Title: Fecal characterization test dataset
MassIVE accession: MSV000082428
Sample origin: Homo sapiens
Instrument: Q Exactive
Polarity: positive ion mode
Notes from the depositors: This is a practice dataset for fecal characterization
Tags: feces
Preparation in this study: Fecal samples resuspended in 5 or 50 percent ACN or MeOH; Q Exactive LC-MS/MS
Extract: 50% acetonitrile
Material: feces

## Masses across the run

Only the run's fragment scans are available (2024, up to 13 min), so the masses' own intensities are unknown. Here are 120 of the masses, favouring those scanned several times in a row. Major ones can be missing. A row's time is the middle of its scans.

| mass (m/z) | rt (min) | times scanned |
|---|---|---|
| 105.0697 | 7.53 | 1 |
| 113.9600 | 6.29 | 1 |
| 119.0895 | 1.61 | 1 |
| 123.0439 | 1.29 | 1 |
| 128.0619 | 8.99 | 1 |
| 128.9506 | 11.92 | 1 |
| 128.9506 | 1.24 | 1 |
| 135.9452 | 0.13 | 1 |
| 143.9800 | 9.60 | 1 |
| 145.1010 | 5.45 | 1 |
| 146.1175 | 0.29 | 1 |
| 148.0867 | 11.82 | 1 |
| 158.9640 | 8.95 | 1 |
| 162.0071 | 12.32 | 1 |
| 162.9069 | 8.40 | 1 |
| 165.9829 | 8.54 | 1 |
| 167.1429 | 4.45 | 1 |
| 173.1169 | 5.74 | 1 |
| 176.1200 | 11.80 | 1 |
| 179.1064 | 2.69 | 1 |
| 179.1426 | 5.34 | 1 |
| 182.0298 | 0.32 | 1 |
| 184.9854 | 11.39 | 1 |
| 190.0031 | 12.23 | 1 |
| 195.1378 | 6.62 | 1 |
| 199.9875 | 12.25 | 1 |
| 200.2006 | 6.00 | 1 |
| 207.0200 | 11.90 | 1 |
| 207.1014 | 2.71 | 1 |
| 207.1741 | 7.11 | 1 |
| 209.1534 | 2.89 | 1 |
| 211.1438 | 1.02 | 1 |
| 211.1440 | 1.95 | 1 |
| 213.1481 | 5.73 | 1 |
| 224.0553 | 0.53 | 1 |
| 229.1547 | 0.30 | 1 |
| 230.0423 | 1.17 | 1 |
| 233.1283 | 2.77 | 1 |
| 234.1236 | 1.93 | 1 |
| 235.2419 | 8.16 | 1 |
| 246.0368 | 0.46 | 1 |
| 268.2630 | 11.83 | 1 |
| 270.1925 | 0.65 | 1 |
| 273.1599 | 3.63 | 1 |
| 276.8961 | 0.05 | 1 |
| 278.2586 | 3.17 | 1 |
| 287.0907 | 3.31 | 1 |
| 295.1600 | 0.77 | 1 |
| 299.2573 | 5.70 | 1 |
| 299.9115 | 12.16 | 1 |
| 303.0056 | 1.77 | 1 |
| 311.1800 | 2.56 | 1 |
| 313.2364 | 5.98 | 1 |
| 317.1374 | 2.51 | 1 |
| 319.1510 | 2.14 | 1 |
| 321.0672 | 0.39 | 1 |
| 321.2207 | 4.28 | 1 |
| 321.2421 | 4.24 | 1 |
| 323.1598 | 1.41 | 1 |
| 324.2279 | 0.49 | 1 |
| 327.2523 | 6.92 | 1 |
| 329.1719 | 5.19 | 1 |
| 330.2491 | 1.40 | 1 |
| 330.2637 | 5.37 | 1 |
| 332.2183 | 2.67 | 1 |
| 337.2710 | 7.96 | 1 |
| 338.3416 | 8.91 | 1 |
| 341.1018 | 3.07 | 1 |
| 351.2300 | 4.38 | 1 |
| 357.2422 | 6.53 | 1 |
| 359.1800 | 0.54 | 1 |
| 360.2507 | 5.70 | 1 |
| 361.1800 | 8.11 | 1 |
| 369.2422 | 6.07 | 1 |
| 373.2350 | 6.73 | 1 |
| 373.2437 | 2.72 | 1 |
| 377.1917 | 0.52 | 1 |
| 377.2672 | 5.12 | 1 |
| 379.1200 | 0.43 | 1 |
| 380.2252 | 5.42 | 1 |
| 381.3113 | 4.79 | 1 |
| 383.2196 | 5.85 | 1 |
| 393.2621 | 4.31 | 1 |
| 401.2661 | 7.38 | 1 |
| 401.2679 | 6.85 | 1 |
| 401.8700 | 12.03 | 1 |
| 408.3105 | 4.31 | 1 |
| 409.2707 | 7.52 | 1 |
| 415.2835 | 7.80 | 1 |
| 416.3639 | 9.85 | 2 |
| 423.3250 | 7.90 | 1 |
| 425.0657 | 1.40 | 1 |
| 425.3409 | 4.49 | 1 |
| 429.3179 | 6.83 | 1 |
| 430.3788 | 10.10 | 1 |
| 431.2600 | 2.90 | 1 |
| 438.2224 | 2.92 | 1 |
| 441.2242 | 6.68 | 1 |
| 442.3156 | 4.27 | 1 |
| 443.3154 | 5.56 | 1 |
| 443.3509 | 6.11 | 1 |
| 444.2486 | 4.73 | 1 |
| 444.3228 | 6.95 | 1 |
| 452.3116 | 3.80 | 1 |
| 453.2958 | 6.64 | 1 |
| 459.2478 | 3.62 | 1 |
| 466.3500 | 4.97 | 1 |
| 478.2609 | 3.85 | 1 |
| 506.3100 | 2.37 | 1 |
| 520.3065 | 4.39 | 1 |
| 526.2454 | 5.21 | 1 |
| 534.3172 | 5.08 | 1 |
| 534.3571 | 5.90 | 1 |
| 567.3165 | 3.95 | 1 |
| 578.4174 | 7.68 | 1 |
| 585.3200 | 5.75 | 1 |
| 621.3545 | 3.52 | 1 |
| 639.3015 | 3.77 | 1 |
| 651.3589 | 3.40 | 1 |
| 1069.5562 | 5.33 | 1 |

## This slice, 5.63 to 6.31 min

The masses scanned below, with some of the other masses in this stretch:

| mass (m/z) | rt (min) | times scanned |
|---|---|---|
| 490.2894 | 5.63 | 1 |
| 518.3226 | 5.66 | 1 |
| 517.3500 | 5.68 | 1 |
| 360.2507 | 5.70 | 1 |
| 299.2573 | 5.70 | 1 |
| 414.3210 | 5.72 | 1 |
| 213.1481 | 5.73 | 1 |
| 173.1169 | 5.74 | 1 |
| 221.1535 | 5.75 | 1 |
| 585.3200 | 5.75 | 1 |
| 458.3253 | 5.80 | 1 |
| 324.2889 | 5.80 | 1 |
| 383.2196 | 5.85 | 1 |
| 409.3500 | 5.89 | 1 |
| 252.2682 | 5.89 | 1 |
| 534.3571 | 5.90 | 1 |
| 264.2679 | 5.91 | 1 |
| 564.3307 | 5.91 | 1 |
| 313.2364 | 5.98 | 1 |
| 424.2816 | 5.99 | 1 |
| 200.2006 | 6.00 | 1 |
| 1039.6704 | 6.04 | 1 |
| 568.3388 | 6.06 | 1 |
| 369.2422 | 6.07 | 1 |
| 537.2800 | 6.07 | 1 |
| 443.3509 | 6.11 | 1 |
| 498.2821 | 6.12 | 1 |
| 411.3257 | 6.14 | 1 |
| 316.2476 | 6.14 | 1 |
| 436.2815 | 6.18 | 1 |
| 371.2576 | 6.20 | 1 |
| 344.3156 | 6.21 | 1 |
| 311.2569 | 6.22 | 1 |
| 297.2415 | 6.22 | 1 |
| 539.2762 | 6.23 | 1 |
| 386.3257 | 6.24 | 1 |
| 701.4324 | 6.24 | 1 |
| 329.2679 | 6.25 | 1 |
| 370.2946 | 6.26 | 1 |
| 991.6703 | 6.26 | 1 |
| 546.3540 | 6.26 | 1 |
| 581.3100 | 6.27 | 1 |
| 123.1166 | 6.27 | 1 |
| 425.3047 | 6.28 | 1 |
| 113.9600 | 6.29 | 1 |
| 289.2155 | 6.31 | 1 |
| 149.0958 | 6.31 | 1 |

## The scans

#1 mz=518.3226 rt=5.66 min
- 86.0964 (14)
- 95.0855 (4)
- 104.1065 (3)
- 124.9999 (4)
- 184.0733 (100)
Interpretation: LPC 18:3, C26H48NO7P, [M+H]+; lysophosphatidylcholine by its class-specific fragments.
Annotated peaks:
86.0964 = C5H12N+
95.0855 = C7H11+
124.9999 = C2H6O4P+
184.0733 = C5H15NO4P+

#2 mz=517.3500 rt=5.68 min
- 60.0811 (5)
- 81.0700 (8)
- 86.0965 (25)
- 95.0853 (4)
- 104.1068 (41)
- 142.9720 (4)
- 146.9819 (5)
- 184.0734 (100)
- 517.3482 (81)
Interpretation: Low-mass fragments fit 104.1068 C5H14NO+, 86.0965 C5H12N+, 81.0700 C6H9+, 60.0811 C3H10N+. Often a marker: 104.1068 (choline); isomers are possible.

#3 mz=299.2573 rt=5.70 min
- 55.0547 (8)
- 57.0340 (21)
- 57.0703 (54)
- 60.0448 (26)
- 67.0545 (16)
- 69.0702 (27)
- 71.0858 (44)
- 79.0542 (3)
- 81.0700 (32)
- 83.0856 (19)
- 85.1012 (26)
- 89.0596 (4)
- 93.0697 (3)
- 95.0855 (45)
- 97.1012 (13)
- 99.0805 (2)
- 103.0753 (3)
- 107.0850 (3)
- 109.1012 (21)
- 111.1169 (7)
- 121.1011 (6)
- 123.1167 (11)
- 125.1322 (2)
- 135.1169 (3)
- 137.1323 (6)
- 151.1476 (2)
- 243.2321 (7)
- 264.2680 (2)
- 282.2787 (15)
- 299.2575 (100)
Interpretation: Tentatively the lipid MG 15:0 (C18H36O4, [M+H-H2O]+).
Annotated peaks:
55.0547 = C4H7+
57.0340 = C3H5O+
57.0703 = C4H9+
67.0545 = C5H7+
69.0702 = C5H9+
71.0858 = C5H11+
79.0542 = C6H7+
81.0700 = C6H9+
83.0856 = C6H11+
85.1012 = C6H13+
93.0697 = C7H9+
95.0855 = C7H11+
97.1012 = C7H13+
99.0805 = C6H11O+
103.0753 = C5H11O2+
107.0850 = C8H11+
109.1012 = C8H13+
111.1169 = C8H15+
121.1011 = C9H13+
123.1167 = C9H15+
125.1322 = C9H17+
135.1169 = C10H15+
137.1323 = C10H17+
151.1476 = C11H19+
243.2321 = C15H31O2+
299.2575 = precursor

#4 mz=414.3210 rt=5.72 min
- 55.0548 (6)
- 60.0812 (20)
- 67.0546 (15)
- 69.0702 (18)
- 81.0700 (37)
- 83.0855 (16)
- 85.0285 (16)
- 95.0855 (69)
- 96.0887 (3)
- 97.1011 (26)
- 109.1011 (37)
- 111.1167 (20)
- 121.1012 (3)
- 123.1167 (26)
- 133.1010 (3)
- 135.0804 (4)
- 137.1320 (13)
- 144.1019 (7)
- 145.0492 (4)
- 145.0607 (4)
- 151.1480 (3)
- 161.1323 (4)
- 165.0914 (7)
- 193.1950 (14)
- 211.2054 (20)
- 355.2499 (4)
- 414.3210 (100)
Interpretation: The ion is C23H44NO5+.
Annotated peaks:
55.0548 = C4H7+
60.0812 = C3H10N+
67.0546 = C5H7+
69.0702 = C5H9+
81.0700 = C6H9+
83.0855 = C6H11+
85.0285 = C4H5O2+
95.0855 = C7H11+
97.1011 = C7H13+
109.1011 = C8H13+
111.1167 = C8H15+
121.1012 = C9H13+
123.1167 = C9H15+
133.1010 = C10H13+
135.0804 = C9H11O+
137.1320 = C10H17+
144.1019 = C7H14NO2+
145.0492 = C6H9O4+
151.1480 = C11H19+
161.1323 = C12H17+
165.0914 = C10H13O2+
193.1950 = C14H25+
211.2054 = C14H27O+
414.3210 = precursor

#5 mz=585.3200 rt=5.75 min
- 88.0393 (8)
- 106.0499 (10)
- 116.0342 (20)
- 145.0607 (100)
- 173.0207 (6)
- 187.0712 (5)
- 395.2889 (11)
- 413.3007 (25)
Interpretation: Low-mass fragments fit 145.0607 C5H9N2O3+, 116.0342 C4H6NO3+, 106.0499 C3H8NO3+, 88.0393 C3H6NO2+.

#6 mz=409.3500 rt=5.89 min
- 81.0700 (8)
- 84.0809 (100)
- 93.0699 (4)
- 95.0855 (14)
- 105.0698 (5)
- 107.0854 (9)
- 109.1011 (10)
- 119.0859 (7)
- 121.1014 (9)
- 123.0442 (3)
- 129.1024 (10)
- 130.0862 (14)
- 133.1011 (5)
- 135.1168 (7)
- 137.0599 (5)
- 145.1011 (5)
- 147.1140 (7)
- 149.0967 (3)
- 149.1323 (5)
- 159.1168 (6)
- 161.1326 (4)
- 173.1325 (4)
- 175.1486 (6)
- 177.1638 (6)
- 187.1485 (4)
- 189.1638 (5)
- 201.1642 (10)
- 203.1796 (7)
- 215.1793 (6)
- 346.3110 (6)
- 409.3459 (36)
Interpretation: Low-mass fragments fit 159.1168 C12H15+, 135.1168 C10H15+, 130.0862 C6H12NO2+, 129.1024 C6H13N2O+, 121.1014 C9H13+, 119.0859 C9H11+, 109.1011 C8H13+, 107.0854 C8H11+, 95.0855 C7H11+, 84.0809 C5H10N+, 81.0700 C6H9+. Often a marker: 84.0809 (lysine or pipecolate immonium); isomers are possible.

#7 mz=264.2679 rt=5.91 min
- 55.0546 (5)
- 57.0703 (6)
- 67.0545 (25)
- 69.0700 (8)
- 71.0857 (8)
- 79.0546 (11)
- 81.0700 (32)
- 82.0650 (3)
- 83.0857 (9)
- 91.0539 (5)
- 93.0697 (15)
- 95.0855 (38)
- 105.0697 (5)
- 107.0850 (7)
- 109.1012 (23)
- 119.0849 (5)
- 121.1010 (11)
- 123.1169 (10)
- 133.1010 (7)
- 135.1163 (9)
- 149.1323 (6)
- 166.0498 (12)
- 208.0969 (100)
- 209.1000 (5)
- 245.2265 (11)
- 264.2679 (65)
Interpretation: The ion is C18H34N+.
Annotated peaks:
55.0546 = C4H7+
57.0703 = C4H9+
67.0545 = C5H7+
69.0700 = C5H9+
71.0857 = C5H11+
79.0546 = C6H7+
81.0700 = C6H9+
83.0857 = C6H11+
91.0539 = C7H7+
93.0697 = C7H9+
95.0855 = C7H11+
105.0697 = C8H9+
107.0850 = C8H11+
109.1012 = C8H13+
119.0849 = C9H11+
121.1010 = C9H13+
123.1169 = C9H15+
133.1010 = C10H13+
135.1163 = C10H15+
149.1323 = C11H17+
264.2679 = precursor
Candidates for C18H33N [M+H]+, with the chance of each:
octadeca-6,9,12-trien-1-amine, CCCCCC=CCC=CCC=CCCCCCN: 0.15
other: 0.85

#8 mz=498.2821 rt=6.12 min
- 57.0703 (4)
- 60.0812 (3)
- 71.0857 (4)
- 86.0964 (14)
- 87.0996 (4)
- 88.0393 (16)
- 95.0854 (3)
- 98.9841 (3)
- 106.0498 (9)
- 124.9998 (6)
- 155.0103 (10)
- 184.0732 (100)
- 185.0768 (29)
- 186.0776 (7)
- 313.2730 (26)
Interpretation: Tentatively the lipid LPS 16:0 (C22H44NO9P, [M+H]+).
Annotated peaks:
57.0703 = C4H9+
71.0857 = C5H11+
86.0964 = C5H12N+
88.0393 = C3H6NO2+
106.0498 = C3H8NO3+
124.9998 = C2H6O4P+
155.0103 = C3H8O5P+
184.0732 = C5H15NO4P+
313.2730 = C19H37O3+

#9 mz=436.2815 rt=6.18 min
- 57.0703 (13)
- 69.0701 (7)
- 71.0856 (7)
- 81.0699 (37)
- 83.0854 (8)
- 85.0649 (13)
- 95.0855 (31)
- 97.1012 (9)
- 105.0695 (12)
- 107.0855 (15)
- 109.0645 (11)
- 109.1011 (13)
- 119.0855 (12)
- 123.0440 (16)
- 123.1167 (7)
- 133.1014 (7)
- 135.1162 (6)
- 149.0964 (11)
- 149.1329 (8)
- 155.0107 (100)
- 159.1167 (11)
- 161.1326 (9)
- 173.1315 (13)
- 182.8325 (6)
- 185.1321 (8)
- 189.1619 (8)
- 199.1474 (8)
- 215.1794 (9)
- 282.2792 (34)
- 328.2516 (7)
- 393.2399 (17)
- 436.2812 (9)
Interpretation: Likely the lipid CAR 16:1 (C23H43NO4, [M+K]+). Another ion of the same compound would help confirm this.
Annotated peaks:
57.0703 = C4H9+
69.0701 = C5H9+
71.0856 = C5H11+
81.0699 = C6H9+
83.0854 = C6H11+
85.0649 = C5H9O+
95.0855 = C7H11+
97.1012 = C7H13+
105.0695 = C8H9+
107.0855 = C8H11+
109.0645 = C7H9O+
109.1011 = C8H13+
119.0855 = C9H11+
123.0440 = C7H7O2+
123.1167 = C9H15+
133.1014 = C10H13+
135.1162 = C10H15+
149.0964 = C10H13O+
149.1329 = C11H17+
155.0107 = C5H8KO3+
159.1167 = C12H15+
161.1326 = C12H17+
173.1315 = C13H17+
185.1321 = C14H17+
199.1474 = C15H19+
215.1794 = C16H23+
282.2792 = C18H36NO+
393.2399 = C21H38KO4+
436.2812 = precursor

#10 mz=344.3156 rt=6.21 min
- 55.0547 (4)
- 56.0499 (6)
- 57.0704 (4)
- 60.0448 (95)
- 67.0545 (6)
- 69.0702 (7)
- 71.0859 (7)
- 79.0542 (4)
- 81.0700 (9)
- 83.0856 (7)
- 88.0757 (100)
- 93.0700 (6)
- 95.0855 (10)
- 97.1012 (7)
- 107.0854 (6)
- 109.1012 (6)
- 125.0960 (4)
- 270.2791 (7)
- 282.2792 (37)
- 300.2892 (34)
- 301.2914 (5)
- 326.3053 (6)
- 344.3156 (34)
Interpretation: The ion is C20H42NO3+.
Annotated peaks:
55.0547 = C4H7+
56.0499 = C3H6N+
57.0704 = C4H9+
60.0448 = C2H6NO+
67.0545 = C5H7+
69.0702 = C5H9+
71.0859 = C5H11+
79.0542 = C6H7+
81.0700 = C6H9+
83.0856 = C6H11+
88.0757 = C4H10NO+
93.0700 = C7H9+
95.0855 = C7H11+
97.1012 = C7H13+
107.0854 = C8H11+
109.1012 = C8H13+
125.0960 = C8H13O+
270.2791 = C17H36NO+
282.2792 = C18H36NO+
300.2892 = C18H38NO2+
326.3053 = C20H40NO2+
344.3156 = precursor
Candidates for C20H41NO3 [M+H]+, with the chance of each:
4-(hydroxymethyl)-2-methyl-6-tetradecyl-1,3-oxazinan-5-ol, CCCCCCCCCCCCCCC1OC(C)NC(CO)C1O: 0.39
other: 0.61

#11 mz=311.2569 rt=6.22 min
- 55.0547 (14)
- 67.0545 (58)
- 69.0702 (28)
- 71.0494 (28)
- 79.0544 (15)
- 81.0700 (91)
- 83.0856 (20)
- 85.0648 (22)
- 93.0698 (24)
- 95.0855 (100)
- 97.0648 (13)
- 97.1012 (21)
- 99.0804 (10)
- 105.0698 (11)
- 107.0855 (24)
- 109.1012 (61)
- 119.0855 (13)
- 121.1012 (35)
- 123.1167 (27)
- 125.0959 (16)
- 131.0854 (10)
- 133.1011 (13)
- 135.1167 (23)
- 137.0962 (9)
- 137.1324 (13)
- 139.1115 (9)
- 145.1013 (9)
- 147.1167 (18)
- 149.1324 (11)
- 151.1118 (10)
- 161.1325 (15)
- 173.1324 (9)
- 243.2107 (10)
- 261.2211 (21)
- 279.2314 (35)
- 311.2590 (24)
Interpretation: The ion is C19H35O3+.
Annotated peaks:
55.0547 = C4H7+
67.0545 = C5H7+
69.0702 = C5H9+
71.0494 = C4H7O+
79.0544 = C6H7+
81.0700 = C6H9+
83.0856 = C6H11+
85.0648 = C5H9O+
93.0698 = C7H9+
95.0855 = C7H11+
97.0648 = C6H9O+
97.1012 = C7H13+
99.0804 = C6H11O+
105.0698 = C8H9+
107.0855 = C8H11+
109.1012 = C8H13+
119.0855 = C9H11+
121.1012 = C9H13+
123.1167 = C9H15+
125.0959 = C8H13O+
131.0854 = C10H11+
133.1011 = C10H13+
135.1167 = C10H15+
137.0962 = C9H13O+
137.1324 = C10H17+
139.1115 = C9H15O+
145.1013 = C11H13+
147.1167 = C11H15+
149.1324 = C11H17+
151.1118 = C10H15O+
161.1325 = C12H17+
243.2107 = C18H27+
261.2211 = C18H29O+
279.2314 = C18H31O2+
311.2590 = precursor

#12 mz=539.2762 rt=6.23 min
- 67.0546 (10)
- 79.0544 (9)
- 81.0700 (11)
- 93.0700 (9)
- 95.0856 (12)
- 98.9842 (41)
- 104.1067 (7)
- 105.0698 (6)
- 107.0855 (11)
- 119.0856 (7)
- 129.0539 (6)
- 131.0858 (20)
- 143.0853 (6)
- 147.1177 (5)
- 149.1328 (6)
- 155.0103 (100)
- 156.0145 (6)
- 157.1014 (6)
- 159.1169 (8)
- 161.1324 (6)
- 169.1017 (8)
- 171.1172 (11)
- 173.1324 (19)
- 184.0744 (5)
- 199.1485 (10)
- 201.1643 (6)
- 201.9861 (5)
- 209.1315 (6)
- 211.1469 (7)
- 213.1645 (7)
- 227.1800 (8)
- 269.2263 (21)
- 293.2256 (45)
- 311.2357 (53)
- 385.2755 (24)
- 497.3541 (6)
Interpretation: Low-mass fragments fit 173.1324 C13H17+, 171.1172 C13H15+, 169.1017 C13H13+, 161.1324 C12H17+, 159.1169 C12H15+, 157.1014 C12H13+, 149.1328 C11H17+, 143.0853 C11H11+, 131.0858 C10H11+, 119.0856 C9H11+, 107.0855 C8H11+, 105.0698 C8H9+, 104.1067 C5H14NO+, 95.0856 C7H11+, 93.0700 C7H9+, 81.0700 C6H9+, 79.0544 C6H7+, 67.0546 C5H7+. Formula candidates: C33H40NaO5+, score 0.10.

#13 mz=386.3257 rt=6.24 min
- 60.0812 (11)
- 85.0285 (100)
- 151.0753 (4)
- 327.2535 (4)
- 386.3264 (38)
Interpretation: Level 3: CAR 15:0 | C22H43NO4 | [M+H]+.
Annotated peaks:
60.0812 = C3H10N+
85.0285 = C4H5O2+
386.3264 = precursor

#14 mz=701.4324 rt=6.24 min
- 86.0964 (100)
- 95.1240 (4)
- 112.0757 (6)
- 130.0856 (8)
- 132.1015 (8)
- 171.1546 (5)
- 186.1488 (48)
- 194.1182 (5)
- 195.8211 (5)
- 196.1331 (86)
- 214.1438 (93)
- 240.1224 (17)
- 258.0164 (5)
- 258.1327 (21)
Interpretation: Ion C34H61N4O11+, likely [M+NH4]+ of C34H57N3O11; structure open.
Annotated peaks:
86.0964 = C5H12N+
112.0757 = C6H10NO+
130.0856 = C6H12NO2+
132.1015 = C6H14NO2+
186.1488 = C10H20NO2+
194.1182 = C11H16NO2+
196.1331 = C11H18NO2+
214.1438 = C11H20NO3+
240.1224 = C12H18NO4+
258.1327 = C12H20NO5+
Candidates for C34H57N3O11 [M+NH4]+, with the chance of each:
CCC(C(=O)O)C1C(=O)OC(C(C)C)C(=O)N(C)C(C(C)C)C(=O)OC(C(C)C)C(=O)N(C)C(C(C)C)C(=O)OC(C(C)C)C(=O)N1C (in silico): 0.06
CC(C)C1OC(=O)C(C(C)C)N(C)C(=O)C(C(C)C)OC(=O)C(C(C)CC(=O)O)N(C)C(=O)C(C(C)C)OC(=O)C(C(C)C)N(C)C1=O (in silico): 0.04
CCC(C(=O)O)C1OC(=O)C(C(C)C)N(C)C(=O)C(C(C)C)OC(=O)C(C(C)C)N(C)C(=O)C(C(C)C)OC(=O)C(C(C)C)N(C)C1=O (in silico): 0.03
other: 0.87

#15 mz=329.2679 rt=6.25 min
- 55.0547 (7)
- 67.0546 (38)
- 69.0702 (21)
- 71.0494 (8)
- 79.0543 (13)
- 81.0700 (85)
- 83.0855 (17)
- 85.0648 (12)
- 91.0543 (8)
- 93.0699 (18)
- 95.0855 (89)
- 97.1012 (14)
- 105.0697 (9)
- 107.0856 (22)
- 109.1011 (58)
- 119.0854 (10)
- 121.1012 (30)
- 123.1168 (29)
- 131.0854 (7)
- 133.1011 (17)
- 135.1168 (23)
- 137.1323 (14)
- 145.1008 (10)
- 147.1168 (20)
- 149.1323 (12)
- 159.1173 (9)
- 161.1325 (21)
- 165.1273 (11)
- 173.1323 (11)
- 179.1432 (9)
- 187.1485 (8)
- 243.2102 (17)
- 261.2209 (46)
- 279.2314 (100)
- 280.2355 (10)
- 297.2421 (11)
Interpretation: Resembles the [M+H-H2O]+ spectrum of FA 18:1;O methyl ester (m/z 295.2632); the precursor differs by +H2O2. That gives C19H37O4+. Suggests two hydroxyls across a double bond. Treat the relationship as a lead only.
Annotated peaks:
55.0547 = C4H7+
67.0546 = C5H7+
69.0702 = C5H9+
79.0543 = C6H7+
81.0700 = C6H9+
83.0855 = C6H11+
91.0543 = C7H7+
93.0699 = C7H9+
95.0855 = C7H11+
97.1012 = C7H13+
105.0697 = C8H9+
107.0856 = C8H11+
109.1011 = C8H13+
119.0854 = C9H11+
121.1012 = C9H13+
123.1168 = C9H15+
133.1011 = C10H13+
135.1168 = C10H15+
137.1323 = C10H17+
147.1168 = C11H15+
149.1323 = C11H17+
161.1325 = C12H17+
165.1273 = C11H17O+
179.1432 = C12H19O+
279.2314 = C18H31O2+
297.2421 = C18H33O3+

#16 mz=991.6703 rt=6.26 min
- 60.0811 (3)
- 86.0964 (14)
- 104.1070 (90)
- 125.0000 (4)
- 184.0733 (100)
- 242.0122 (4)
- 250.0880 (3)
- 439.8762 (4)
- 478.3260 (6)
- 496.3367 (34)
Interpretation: The ion is C48H101N2O14P2+. Likely class: Glycerophospholipids.
Annotated peaks:
86.0964 = C5H12N+
104.1070 = C5H14NO+
184.0733 = C5H15NO4P+

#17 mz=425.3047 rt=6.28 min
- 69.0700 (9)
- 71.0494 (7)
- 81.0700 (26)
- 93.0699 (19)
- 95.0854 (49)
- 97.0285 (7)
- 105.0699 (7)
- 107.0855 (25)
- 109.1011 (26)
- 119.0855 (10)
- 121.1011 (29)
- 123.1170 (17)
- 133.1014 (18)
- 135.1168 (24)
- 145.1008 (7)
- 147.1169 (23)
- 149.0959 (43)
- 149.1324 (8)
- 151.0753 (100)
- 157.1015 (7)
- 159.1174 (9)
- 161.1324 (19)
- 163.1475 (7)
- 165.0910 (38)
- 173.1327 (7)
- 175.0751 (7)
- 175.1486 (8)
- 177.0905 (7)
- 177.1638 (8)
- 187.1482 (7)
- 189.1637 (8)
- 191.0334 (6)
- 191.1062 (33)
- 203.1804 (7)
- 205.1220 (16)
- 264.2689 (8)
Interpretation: The ion is C28H41O3+. Likely class: Prenol lipids.
Annotated peaks:
69.0700 = C5H9+
71.0494 = C4H7O+
81.0700 = C6H9+
93.0699 = C7H9+
95.0854 = C7H11+
97.0285 = C5H5O2+
105.0699 = C8H9+
107.0855 = C8H11+
109.1011 = C8H13+
119.0855 = C9H11+
121.1011 = C9H13+
123.1170 = C9H15+
133.1014 = C10H13+
135.1168 = C10H15+
145.1008 = C11H13+
147.1169 = C11H15+
149.0959 = C10H13O+
149.1324 = C11H17+
151.0753 = C9H11O2+
157.1015 = C12H13+
159.1174 = C12H15+
161.1324 = C12H17+
163.1475 = C12H19+
165.0910 = C10H13O2+
173.1327 = C13H17+
175.0751 = C11H11O2+
175.1486 = C13H19+
177.0905 = C11H13O2+
177.1638 = C13H21+
187.1482 = C14H19+
189.1637 = C14H21+
191.1062 = C12H15O2+
205.1220 = C13H17O2+

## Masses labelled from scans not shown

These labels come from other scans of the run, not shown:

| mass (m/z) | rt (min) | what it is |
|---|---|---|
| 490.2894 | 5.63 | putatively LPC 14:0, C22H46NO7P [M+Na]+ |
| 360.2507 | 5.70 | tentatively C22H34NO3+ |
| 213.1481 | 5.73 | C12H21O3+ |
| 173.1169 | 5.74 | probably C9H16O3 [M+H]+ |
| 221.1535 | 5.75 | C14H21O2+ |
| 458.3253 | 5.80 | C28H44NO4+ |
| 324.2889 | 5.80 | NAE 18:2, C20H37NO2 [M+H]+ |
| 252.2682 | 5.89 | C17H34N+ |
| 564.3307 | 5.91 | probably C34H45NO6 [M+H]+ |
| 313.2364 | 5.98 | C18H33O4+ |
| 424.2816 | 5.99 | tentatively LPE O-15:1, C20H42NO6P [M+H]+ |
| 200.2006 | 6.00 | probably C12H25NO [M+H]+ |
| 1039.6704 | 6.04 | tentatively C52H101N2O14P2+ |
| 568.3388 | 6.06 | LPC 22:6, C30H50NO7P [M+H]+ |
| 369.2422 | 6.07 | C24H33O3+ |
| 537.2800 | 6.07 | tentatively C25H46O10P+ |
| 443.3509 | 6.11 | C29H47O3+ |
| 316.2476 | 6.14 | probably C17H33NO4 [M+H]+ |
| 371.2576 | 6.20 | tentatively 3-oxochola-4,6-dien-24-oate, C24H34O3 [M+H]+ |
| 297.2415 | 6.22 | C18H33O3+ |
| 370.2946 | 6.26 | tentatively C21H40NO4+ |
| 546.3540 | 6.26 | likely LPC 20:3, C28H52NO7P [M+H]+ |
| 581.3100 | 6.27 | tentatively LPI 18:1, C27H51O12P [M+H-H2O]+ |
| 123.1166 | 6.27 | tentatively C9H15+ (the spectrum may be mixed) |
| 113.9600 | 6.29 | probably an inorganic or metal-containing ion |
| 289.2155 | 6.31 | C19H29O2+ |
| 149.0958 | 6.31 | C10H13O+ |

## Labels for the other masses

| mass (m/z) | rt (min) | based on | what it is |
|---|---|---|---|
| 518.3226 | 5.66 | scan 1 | LPC 18:3, C26H48NO7P [M+H]+ |
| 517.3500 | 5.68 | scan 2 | unknown |
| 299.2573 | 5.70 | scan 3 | tentatively MG 15:0, C18H36O4 [M+H-H2O]+ |
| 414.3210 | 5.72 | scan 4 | C23H44NO5+ |
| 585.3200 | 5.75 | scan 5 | unknown |
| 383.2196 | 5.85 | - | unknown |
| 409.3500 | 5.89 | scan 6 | unknown |
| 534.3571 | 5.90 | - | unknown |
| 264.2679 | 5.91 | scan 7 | C18H34N+ |
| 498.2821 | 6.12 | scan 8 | tentatively LPS 16:0, C22H44NO9P [M+H]+ |
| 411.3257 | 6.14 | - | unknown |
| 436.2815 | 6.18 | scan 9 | likely CAR 16:1, C23H43NO4 [M+K]+ |
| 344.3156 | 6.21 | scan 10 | C20H42NO3+ |
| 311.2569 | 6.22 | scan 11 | C19H35O3+ |
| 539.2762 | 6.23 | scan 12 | unknown |
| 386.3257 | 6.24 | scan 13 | CAR 15:0, C22H43NO4 [M+H]+ |
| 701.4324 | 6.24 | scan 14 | probably C34H57N3O11 [M+NH4]+ |
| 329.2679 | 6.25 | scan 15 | C19H37O4+ |
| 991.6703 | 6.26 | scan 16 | C48H101N2O14P2+ |
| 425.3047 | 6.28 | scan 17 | C28H41O3+ |